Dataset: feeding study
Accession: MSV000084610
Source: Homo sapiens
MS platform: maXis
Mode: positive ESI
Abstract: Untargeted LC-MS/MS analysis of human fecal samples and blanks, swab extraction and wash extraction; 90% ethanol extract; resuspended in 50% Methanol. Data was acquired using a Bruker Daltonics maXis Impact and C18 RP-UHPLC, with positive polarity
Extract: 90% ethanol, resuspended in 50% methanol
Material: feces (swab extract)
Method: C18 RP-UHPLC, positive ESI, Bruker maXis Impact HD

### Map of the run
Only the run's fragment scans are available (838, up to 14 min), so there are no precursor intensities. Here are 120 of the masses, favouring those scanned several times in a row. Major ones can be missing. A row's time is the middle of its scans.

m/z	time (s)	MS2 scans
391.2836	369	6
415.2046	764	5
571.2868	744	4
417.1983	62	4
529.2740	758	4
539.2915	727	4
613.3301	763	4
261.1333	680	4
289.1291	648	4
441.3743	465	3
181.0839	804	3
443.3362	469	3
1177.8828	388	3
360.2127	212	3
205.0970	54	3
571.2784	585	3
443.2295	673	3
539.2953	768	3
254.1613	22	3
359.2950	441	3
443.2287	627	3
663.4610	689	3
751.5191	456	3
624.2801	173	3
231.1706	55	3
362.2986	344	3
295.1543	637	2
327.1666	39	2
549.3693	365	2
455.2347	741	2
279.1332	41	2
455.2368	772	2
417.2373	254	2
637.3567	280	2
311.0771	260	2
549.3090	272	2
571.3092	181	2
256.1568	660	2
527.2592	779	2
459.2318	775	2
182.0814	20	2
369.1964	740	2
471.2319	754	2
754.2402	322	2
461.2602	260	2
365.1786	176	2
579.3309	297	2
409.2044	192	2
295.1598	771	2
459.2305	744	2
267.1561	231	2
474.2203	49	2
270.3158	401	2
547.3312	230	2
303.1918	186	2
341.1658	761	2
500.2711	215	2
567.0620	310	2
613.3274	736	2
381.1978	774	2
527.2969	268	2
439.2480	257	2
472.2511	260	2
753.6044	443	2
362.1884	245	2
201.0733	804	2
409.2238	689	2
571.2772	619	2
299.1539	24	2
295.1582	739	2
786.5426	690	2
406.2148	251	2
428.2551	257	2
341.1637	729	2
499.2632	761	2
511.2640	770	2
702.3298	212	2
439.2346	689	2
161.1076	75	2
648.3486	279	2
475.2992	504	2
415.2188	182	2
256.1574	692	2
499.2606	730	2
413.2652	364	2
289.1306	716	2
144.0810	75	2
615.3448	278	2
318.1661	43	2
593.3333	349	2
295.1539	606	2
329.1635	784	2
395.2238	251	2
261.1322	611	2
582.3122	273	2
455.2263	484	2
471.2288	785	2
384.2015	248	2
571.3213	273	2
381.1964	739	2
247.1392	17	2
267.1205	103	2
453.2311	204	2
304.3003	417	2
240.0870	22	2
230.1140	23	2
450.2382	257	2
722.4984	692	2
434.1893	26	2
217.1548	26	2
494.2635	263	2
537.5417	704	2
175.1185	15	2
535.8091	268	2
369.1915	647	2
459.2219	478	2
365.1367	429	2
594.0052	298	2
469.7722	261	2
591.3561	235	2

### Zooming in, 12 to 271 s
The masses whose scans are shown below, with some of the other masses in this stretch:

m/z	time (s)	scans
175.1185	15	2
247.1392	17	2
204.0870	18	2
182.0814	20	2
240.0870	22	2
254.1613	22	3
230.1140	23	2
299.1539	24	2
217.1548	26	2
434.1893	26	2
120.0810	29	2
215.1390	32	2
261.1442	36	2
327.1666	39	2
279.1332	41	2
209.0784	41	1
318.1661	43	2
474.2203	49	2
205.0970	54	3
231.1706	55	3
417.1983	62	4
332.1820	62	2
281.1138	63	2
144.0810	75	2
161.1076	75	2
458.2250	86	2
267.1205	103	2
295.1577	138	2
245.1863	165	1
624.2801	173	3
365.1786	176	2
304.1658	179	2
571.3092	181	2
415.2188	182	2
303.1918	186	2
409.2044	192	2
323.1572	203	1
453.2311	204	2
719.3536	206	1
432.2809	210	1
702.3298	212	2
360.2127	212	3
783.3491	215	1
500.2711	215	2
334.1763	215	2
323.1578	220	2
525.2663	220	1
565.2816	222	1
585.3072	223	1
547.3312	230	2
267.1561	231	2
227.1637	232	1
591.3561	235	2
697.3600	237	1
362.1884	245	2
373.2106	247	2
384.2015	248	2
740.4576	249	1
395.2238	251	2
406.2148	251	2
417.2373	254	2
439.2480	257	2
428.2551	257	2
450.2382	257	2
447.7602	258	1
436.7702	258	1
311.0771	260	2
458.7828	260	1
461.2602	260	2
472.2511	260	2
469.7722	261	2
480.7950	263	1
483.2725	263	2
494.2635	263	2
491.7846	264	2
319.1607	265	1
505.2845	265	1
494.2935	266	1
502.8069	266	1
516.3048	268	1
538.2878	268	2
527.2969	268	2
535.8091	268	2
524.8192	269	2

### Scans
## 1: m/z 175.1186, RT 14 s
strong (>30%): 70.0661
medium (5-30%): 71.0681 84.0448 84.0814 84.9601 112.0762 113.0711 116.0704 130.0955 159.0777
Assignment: The ion is C6H15N4O2+.
Chance of each structure:
Arginine, NC(N)=NCCCC(N)C(=O)O as [M+H]+: 38%
2-amino-5-(iminomethylideneamino)pentanoic acid, N=C=NCCCC(N)C(=O)O as [M+NH4]+: 5%
something else: 57%
Annotated peaks:
70.0661: C4H8N+
84.0448: C4H6NO+
84.0814: C5H10N+
113.0711: C5H9N2O+
116.0704: C5H10NO2+

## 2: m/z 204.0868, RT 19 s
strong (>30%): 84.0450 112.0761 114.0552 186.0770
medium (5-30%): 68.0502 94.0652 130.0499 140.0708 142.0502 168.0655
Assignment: The ion is C8H14NO5+. Likely class: Carboxylic acids and derivatives.
Annotated peaks:
68.0502: C4H6N+
84.0450: C4H6NO+
94.0652: C6H8N+
112.0761: C6H10NO+
114.0552: C5H8NO2+
130.0499: C5H8NO3+
140.0708: C7H10NO2+
142.0502: C6H8NO3+
168.0655: C8H10NO3+
186.0770: C8H12NO4+

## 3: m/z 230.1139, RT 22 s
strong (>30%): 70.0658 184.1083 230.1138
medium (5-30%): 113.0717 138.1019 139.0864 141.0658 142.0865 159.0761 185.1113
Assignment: C9H16N3O4+; most likely C9H15N3O4 as [M+H]+. No structure assigned. Likely class: Carboxylic acids and derivatives.
Annotated peaks:
70.0658: C4H8N+
113.0717: C5H9N2O+
138.1019: C7H12N3+
139.0864: C7H11N2O+
141.0658: C6H9N2O2+
142.0865: C7H12NO2+
159.0761: C6H11N2O3+
184.1083: C8H14N3O2+
230.1138: C9H16N3O4+ precursor

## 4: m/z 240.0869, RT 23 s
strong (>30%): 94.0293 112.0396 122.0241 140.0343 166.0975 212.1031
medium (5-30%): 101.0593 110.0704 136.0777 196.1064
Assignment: C11H14NO5+; most likely C11H13NO5 as [M+H]+. No structure assigned.
Annotated peaks:
94.0293: C5H4NO+
101.0593: C5H9O2+
112.0396: C5H6NO2+
122.0241: C6H4NO2+
140.0343: C6H6NO3+

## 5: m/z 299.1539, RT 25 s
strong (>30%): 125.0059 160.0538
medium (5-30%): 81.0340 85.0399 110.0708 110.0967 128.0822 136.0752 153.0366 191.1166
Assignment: C13H23N4O2S+; most likely C13H22N4O2S as [M+H]+. No structure assigned.
Annotated peaks:
81.0340: C5H5O+
85.0399: C3H5N2O+
110.0708: C5H8N3+
110.0967: C7H12N+
125.0059: C6H5OS+
128.0822: C5H10N3O+
136.0752: C8H10NO+
153.0366: C8H9OS+
160.0538: C5H10N3OS+
191.1166: C11H15N2O+

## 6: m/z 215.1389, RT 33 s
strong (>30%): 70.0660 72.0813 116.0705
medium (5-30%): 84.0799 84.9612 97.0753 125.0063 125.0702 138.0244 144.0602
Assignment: C10H19N2O3+; most likely C10H18N2O3 as [M+H]+. No structure assigned.
Annotated peaks:
70.0660: C4H8N+
72.0813: C4H10N+
84.0799: C5H10N+
97.0753: C5H9N2+
116.0705: C5H10NO2+
125.0702: C6H9N2O+

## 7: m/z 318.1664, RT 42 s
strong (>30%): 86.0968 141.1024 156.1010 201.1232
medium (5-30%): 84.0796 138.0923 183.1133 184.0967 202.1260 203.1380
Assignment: C13H24N3O6+; most likely C13H23N3O6 as [M+H]+. No structure assigned.
Chance of each structure for C13H23N3O6 [M+H]+:
Asp-Leu-Ala, CC(C)CC(NC(=O)C(N)CC(=O)O)C(=O)NC(C)C(=O)O: 8%
Asp-Ile-Ala, CCC(C)C(NC(=O)C(N)CC(=O)O)C(=O)NC(C)C(=O)O: 7%
something else: 85%
Annotated peaks:
84.0796: C5H10N+
86.0968: C5H12N+
138.0923: C8H12NO+
141.1024: C7H13N2O+
156.1010: C8H14NO2+
183.1133: C9H15N2O2+
184.0967: C9H14NO3+
201.1232: C9H17N2O3+
203.1380: C9H19N2O3+

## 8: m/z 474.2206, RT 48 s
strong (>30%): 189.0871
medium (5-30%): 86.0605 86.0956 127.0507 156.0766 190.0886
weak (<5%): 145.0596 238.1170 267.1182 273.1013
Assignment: C19H32N5O9+; most likely C19H31N5O9 as [M+H]+. No structure assigned. This scan alone may not settle the call.
Annotated peaks:
86.0605: C4H8NO+
86.0956: C5H12N+
127.0507: C5H7N2O2+
156.0766: C6H10N3O2+
189.0871: C7H13N2O4+
238.1170: C11H16N3O3+
267.1182: C9H19N2O7+

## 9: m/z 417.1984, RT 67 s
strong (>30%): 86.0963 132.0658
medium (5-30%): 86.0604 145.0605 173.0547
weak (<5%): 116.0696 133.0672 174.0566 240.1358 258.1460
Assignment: C17H29N4O8+; most likely C17H28N4O8 as [M+H]+. No structure assigned.
Annotated peaks:
86.0604: C4H8NO+
86.0963: C5H12N+
132.0658: C5H10NO3+
145.0605: C5H9N2O3+
173.0547: C6H9N2O4+
258.1460: C11H20N3O4+

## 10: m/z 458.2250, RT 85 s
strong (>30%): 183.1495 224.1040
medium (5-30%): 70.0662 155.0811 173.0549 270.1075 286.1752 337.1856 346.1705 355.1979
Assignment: Low-mass fragments fit 173.0549 C6H9N2O4+, 70.0662 C4H8N+.

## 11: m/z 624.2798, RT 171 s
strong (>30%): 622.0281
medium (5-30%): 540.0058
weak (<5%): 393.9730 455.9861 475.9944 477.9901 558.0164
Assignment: Best ion formula, uncertain: C30H38N7O8+. This ion alone may not settle the call. Much of the strong signal is not assigned to this ion.

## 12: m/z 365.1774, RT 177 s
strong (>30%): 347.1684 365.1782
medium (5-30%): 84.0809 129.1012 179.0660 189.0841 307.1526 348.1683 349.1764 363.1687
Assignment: Mass differences fit H2O to 347.1684. Low-mass fragments fit 84.0809 C5H10N+.

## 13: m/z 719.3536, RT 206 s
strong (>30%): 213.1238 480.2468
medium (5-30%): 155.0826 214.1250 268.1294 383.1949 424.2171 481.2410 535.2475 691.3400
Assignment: No confident match or formula.

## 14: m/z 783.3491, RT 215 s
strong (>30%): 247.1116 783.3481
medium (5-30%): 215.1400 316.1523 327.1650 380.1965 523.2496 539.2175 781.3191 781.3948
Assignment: Best ion formula, uncertain: C36H52N6NaO12+. This ion alone may not settle the call.

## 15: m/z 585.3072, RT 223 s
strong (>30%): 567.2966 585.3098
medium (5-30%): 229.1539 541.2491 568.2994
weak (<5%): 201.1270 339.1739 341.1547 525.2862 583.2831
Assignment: Mass differences fit H2O to 567.2966, C2H4O2 to 525.2862. Candidate ion formulas, none certain: C34H41N4O5+, score 0.20.

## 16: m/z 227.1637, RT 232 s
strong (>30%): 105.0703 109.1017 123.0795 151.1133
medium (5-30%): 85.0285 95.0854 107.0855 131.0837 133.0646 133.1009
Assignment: C13H23O3+; most likely C13H22O3 as [M+H]+. No structure assigned.
Annotated peaks:
85.0285: C4H5O2+
95.0854: C7H11+
105.0703: C8H9+
107.0855: C8H11+
109.1017: C8H13+
123.0795: C8H11O+
133.1009: C10H13+

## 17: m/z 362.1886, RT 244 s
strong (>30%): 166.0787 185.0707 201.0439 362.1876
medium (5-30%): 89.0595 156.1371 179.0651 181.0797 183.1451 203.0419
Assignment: Low-mass fragments fit 89.0595 C4H9O2+. Possible markers: 89.0595 (polyethylene glycol unit).

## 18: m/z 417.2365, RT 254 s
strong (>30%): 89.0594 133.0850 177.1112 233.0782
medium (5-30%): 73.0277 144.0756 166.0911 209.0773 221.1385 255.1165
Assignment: Low-mass fragments fit 144.0756 C5H10N3O2+, 89.0594 C4H9O2+, 73.0277 C3H5O2+. Possible markers: 89.0594 (polyethylene glycol unit).

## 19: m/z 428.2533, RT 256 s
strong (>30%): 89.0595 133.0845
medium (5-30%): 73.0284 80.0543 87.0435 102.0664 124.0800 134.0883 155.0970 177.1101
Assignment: Low-mass fragments fit 89.0595 C4H9O2+, 87.0435 C4H7O2+, 73.0284 C3H5O2+. Possible markers: 89.0595 (polyethylene glycol unit).

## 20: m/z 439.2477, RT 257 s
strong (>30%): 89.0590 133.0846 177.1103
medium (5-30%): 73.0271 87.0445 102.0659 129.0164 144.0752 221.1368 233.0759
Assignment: Low-mass fragments fit 89.0590 C4H9O2+, 87.0445 C4H7O2+, 73.0271 C3H5O2+. Possible markers: 89.0590 (polyethylene glycol unit).

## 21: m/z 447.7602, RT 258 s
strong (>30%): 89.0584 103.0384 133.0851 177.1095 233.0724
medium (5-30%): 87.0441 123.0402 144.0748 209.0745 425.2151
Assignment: Low-mass fragments fit 103.0384 C4H7O3+, 89.0584 C4H9O2+, 87.0441 C4H7O2+. Possible markers: 89.0584 (polyethylene glycol unit).

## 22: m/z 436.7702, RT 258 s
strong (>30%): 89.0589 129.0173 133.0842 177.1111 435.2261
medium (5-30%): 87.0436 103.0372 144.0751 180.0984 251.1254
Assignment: Low-mass fragments fit 89.0589 C4H9O2+, 87.0436 C4H7O2+. Possible markers: 89.0589 (polyethylene glycol unit).

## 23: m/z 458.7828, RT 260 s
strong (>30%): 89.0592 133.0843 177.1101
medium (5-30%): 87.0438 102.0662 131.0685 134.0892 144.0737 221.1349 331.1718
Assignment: Low-mass fragments fit 89.0592 C4H9O2+, 87.0438 C4H7O2+. Possible markers: 89.0592 (polyethylene glycol unit).

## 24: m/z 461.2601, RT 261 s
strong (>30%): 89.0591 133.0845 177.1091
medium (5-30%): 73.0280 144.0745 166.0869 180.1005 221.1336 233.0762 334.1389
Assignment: Low-mass fragments fit 89.0591 C4H9O2+, 73.0280 C3H5O2+. Possible markers: 89.0591 (polyethylene glycol unit).

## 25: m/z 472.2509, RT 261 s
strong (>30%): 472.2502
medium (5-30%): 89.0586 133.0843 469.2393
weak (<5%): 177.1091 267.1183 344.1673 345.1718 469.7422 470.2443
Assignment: Low-mass fragments fit 89.0586 C4H9O2+. Possible markers: 89.0586 (polyethylene glycol unit).

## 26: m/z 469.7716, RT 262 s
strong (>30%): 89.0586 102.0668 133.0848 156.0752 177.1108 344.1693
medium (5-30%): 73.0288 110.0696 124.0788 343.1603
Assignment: Low-mass fragments fit 89.0586 C4H9O2+, 73.0288 C3H5O2+. Possible markers: 89.0586 (polyethylene glycol unit).

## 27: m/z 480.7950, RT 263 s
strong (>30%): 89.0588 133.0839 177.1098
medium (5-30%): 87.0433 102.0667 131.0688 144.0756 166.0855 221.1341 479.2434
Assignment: Low-mass fragments fit 144.0756 C5H10N3O2+, 89.0588 C4H9O2+, 87.0433 C4H7O2+. Possible markers: 89.0588 (polyethylene glycol unit).

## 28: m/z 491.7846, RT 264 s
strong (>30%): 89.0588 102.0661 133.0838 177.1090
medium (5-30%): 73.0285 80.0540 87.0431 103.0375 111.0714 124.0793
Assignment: Low-mass fragments fit 103.0375 C4H7O3+, 89.0588 C4H9O2+, 87.0431 C4H7O2+, 73.0285 C3H5O2+. Possible markers: 89.0588 (polyethylene glycol unit).

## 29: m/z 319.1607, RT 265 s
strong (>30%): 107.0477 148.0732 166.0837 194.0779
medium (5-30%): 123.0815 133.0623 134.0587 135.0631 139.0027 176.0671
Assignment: Low-mass fragments fit 123.0815 C8H11O+. Candidate ion formulas, none certain: C12H23N4O6+, score 0.24.

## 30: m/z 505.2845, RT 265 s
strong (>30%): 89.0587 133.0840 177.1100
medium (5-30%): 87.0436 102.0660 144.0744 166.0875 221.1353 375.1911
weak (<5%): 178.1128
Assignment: The ion is C21H45O13+. Much of the strong signal is not assigned to this ion.

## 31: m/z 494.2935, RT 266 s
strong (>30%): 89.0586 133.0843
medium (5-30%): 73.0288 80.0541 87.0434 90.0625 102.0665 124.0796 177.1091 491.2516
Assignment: Best ion formula, uncertain: C27H44NO5S+. This scan alone may not settle the call.
Annotated peaks:
73.0288: C3H5O2+
87.0434: C4H7O2+

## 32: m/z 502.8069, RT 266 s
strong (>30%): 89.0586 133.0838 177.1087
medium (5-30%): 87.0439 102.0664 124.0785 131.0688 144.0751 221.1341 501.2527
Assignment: Low-mass fragments fit 89.0586 C4H9O2+, 87.0439 C4H7O2+. Possible markers: 89.0586 (polyethylene glycol unit).

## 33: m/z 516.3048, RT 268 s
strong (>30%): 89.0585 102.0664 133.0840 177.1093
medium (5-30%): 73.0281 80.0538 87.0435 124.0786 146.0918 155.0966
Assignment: Low-mass fragments fit 89.0585 C4H9O2+, 87.0435 C4H7O2+, 73.0281 C3H5O2+. Possible markers: 89.0585 (polyethylene glycol unit).

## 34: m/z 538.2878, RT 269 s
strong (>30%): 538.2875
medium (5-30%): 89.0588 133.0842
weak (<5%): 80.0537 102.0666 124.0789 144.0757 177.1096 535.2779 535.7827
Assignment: Low-mass fragments fit 144.0757 C5H10N3O2+, 89.0588 C4H9O2+. Possible markers: 89.0588 (polyethylene glycol unit).

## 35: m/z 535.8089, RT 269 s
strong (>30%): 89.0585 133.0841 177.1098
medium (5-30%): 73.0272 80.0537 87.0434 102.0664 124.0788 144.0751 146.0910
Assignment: Low-mass fragments fit 146.0910 C5H12N3O2+, 89.0585 C4H9O2+, 87.0434 C4H7O2+, 73.0272 C3H5O2+. Possible markers: 89.0585 (polyethylene glycol unit).

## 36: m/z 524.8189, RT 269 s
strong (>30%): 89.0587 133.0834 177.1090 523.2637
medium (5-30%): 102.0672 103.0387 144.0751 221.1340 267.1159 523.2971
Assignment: Low-mass fragments fit 103.0387 C4H7O3+, 89.0587 C4H9O2+. Possible markers: 89.0587 (polyethylene glycol unit).

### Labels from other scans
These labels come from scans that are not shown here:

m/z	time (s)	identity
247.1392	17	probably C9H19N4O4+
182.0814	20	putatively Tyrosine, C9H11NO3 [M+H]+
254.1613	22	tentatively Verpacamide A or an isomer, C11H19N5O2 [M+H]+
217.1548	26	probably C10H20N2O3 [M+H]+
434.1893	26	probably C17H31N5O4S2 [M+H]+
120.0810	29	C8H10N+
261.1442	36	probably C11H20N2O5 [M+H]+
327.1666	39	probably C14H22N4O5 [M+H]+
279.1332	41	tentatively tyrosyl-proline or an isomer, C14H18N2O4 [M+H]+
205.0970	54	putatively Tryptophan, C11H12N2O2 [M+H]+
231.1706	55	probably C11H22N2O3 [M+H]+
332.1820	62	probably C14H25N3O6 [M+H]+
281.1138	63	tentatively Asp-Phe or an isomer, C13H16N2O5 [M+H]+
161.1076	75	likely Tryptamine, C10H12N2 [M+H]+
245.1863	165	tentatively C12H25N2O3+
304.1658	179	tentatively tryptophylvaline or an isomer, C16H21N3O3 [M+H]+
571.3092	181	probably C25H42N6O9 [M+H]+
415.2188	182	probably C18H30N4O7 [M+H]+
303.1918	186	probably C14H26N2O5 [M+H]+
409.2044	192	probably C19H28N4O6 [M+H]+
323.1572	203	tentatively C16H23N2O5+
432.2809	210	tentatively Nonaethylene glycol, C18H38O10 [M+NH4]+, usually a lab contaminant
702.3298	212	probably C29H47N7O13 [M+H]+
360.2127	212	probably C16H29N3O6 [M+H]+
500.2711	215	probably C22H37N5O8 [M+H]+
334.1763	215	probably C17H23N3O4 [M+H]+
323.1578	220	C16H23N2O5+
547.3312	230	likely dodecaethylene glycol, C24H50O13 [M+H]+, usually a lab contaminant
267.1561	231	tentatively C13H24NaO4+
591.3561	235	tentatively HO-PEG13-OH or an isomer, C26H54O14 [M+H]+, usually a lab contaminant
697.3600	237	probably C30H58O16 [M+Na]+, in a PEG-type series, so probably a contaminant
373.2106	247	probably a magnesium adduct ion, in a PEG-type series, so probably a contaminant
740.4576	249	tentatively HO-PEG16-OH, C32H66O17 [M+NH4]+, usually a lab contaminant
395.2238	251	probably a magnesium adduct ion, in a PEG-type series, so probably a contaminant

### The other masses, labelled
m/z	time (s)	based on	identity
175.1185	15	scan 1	C6H15N4O2+
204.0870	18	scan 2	C8H14NO5+
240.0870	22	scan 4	probably C11H13NO5 [M+H]+
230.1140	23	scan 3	probably C9H15N3O4 [M+H]+
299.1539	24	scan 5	probably C13H22N4O2S [M+H]+
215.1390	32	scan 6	probably C10H18N2O3 [M+H]+
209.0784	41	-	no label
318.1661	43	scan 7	probably C13H23N3O6 [M+H]+
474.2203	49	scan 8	probably C19H31N5O9 [M+H]+
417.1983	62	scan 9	probably C17H28N4O8 [M+H]+
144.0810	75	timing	probably [M+H-NH3]+ of the molecule that gives 161.1076 (likely Tryptamine)
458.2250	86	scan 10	no label
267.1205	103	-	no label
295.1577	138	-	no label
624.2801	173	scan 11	tentatively C30H38N7O8+ (the spectrum may be mixed)
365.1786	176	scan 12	no label
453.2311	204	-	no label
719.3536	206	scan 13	no label
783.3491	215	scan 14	tentatively C36H52N6NaO12+
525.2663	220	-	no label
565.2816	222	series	probably an ethoxylated polymer, one of a series with steps of C2H4O
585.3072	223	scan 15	no label
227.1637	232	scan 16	probably C13H22O3 [M+H]+
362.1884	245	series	probably an ethoxylated polymer, one of a series with steps of C2H4O
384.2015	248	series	probably an ethoxylated polymer, one of a series with steps of C2H4O
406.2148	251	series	probably an ethoxylated polymer, one of a series with steps of C2H4O
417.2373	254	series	probably an ethoxylated polymer, one of a series with steps of C2H4O
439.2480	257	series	probably an ethoxylated polymer, one of a series with steps of C2H4O
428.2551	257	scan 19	no label
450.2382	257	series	probably an ethoxylated polymer, one of a series with steps of C2H4O
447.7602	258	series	probably an ethoxylated polymer, one of a series with steps of C2H4O
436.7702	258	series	probably an ethoxylated polymer, one of a series with steps of C2H4O
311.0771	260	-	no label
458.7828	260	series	probably an ethoxylated polymer, one of a series with steps of C2H4O
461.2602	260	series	probably an ethoxylated polymer, one of a series with steps of C2H4O
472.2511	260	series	probably an ethoxylated polymer, one of a series with steps of C2H4O
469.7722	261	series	probably an ethoxylated polymer, one of a series with steps of C2H4O
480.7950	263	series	probably an ethoxylated polymer, one of a series with steps of C2H4O
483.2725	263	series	probably an ethoxylated polymer, one of a series with steps of C2H4O
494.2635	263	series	probably an ethoxylated polymer, one of a series with steps of C2H4O
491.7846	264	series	probably an ethoxylated polymer, one of a series with steps of C2H4O
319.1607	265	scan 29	no label
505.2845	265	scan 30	probably C21H45O13+ (the spectrum may be mixed), in a PEG-type series, so probably a contaminant
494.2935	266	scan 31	tentatively C27H44NO5S+
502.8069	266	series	probably an ethoxylated polymer, one of a series with steps of C2H4O
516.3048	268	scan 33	no label
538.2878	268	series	probably an ethoxylated polymer, one of a series with steps of C2H4O
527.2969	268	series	probably an ethoxylated polymer, one of a series with steps of C2H4O
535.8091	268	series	probably an ethoxylated polymer, one of a series with steps of C2H4O
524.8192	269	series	probably an ethoxylated polymer, one of a series with steps of C2H4O

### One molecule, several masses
- At 75 s, 2 masses probably come from one molecule, likely Tryptamine (C10H12N2): 161.1076 [M+H]+ and 144.0810 [M+H-NH3]+.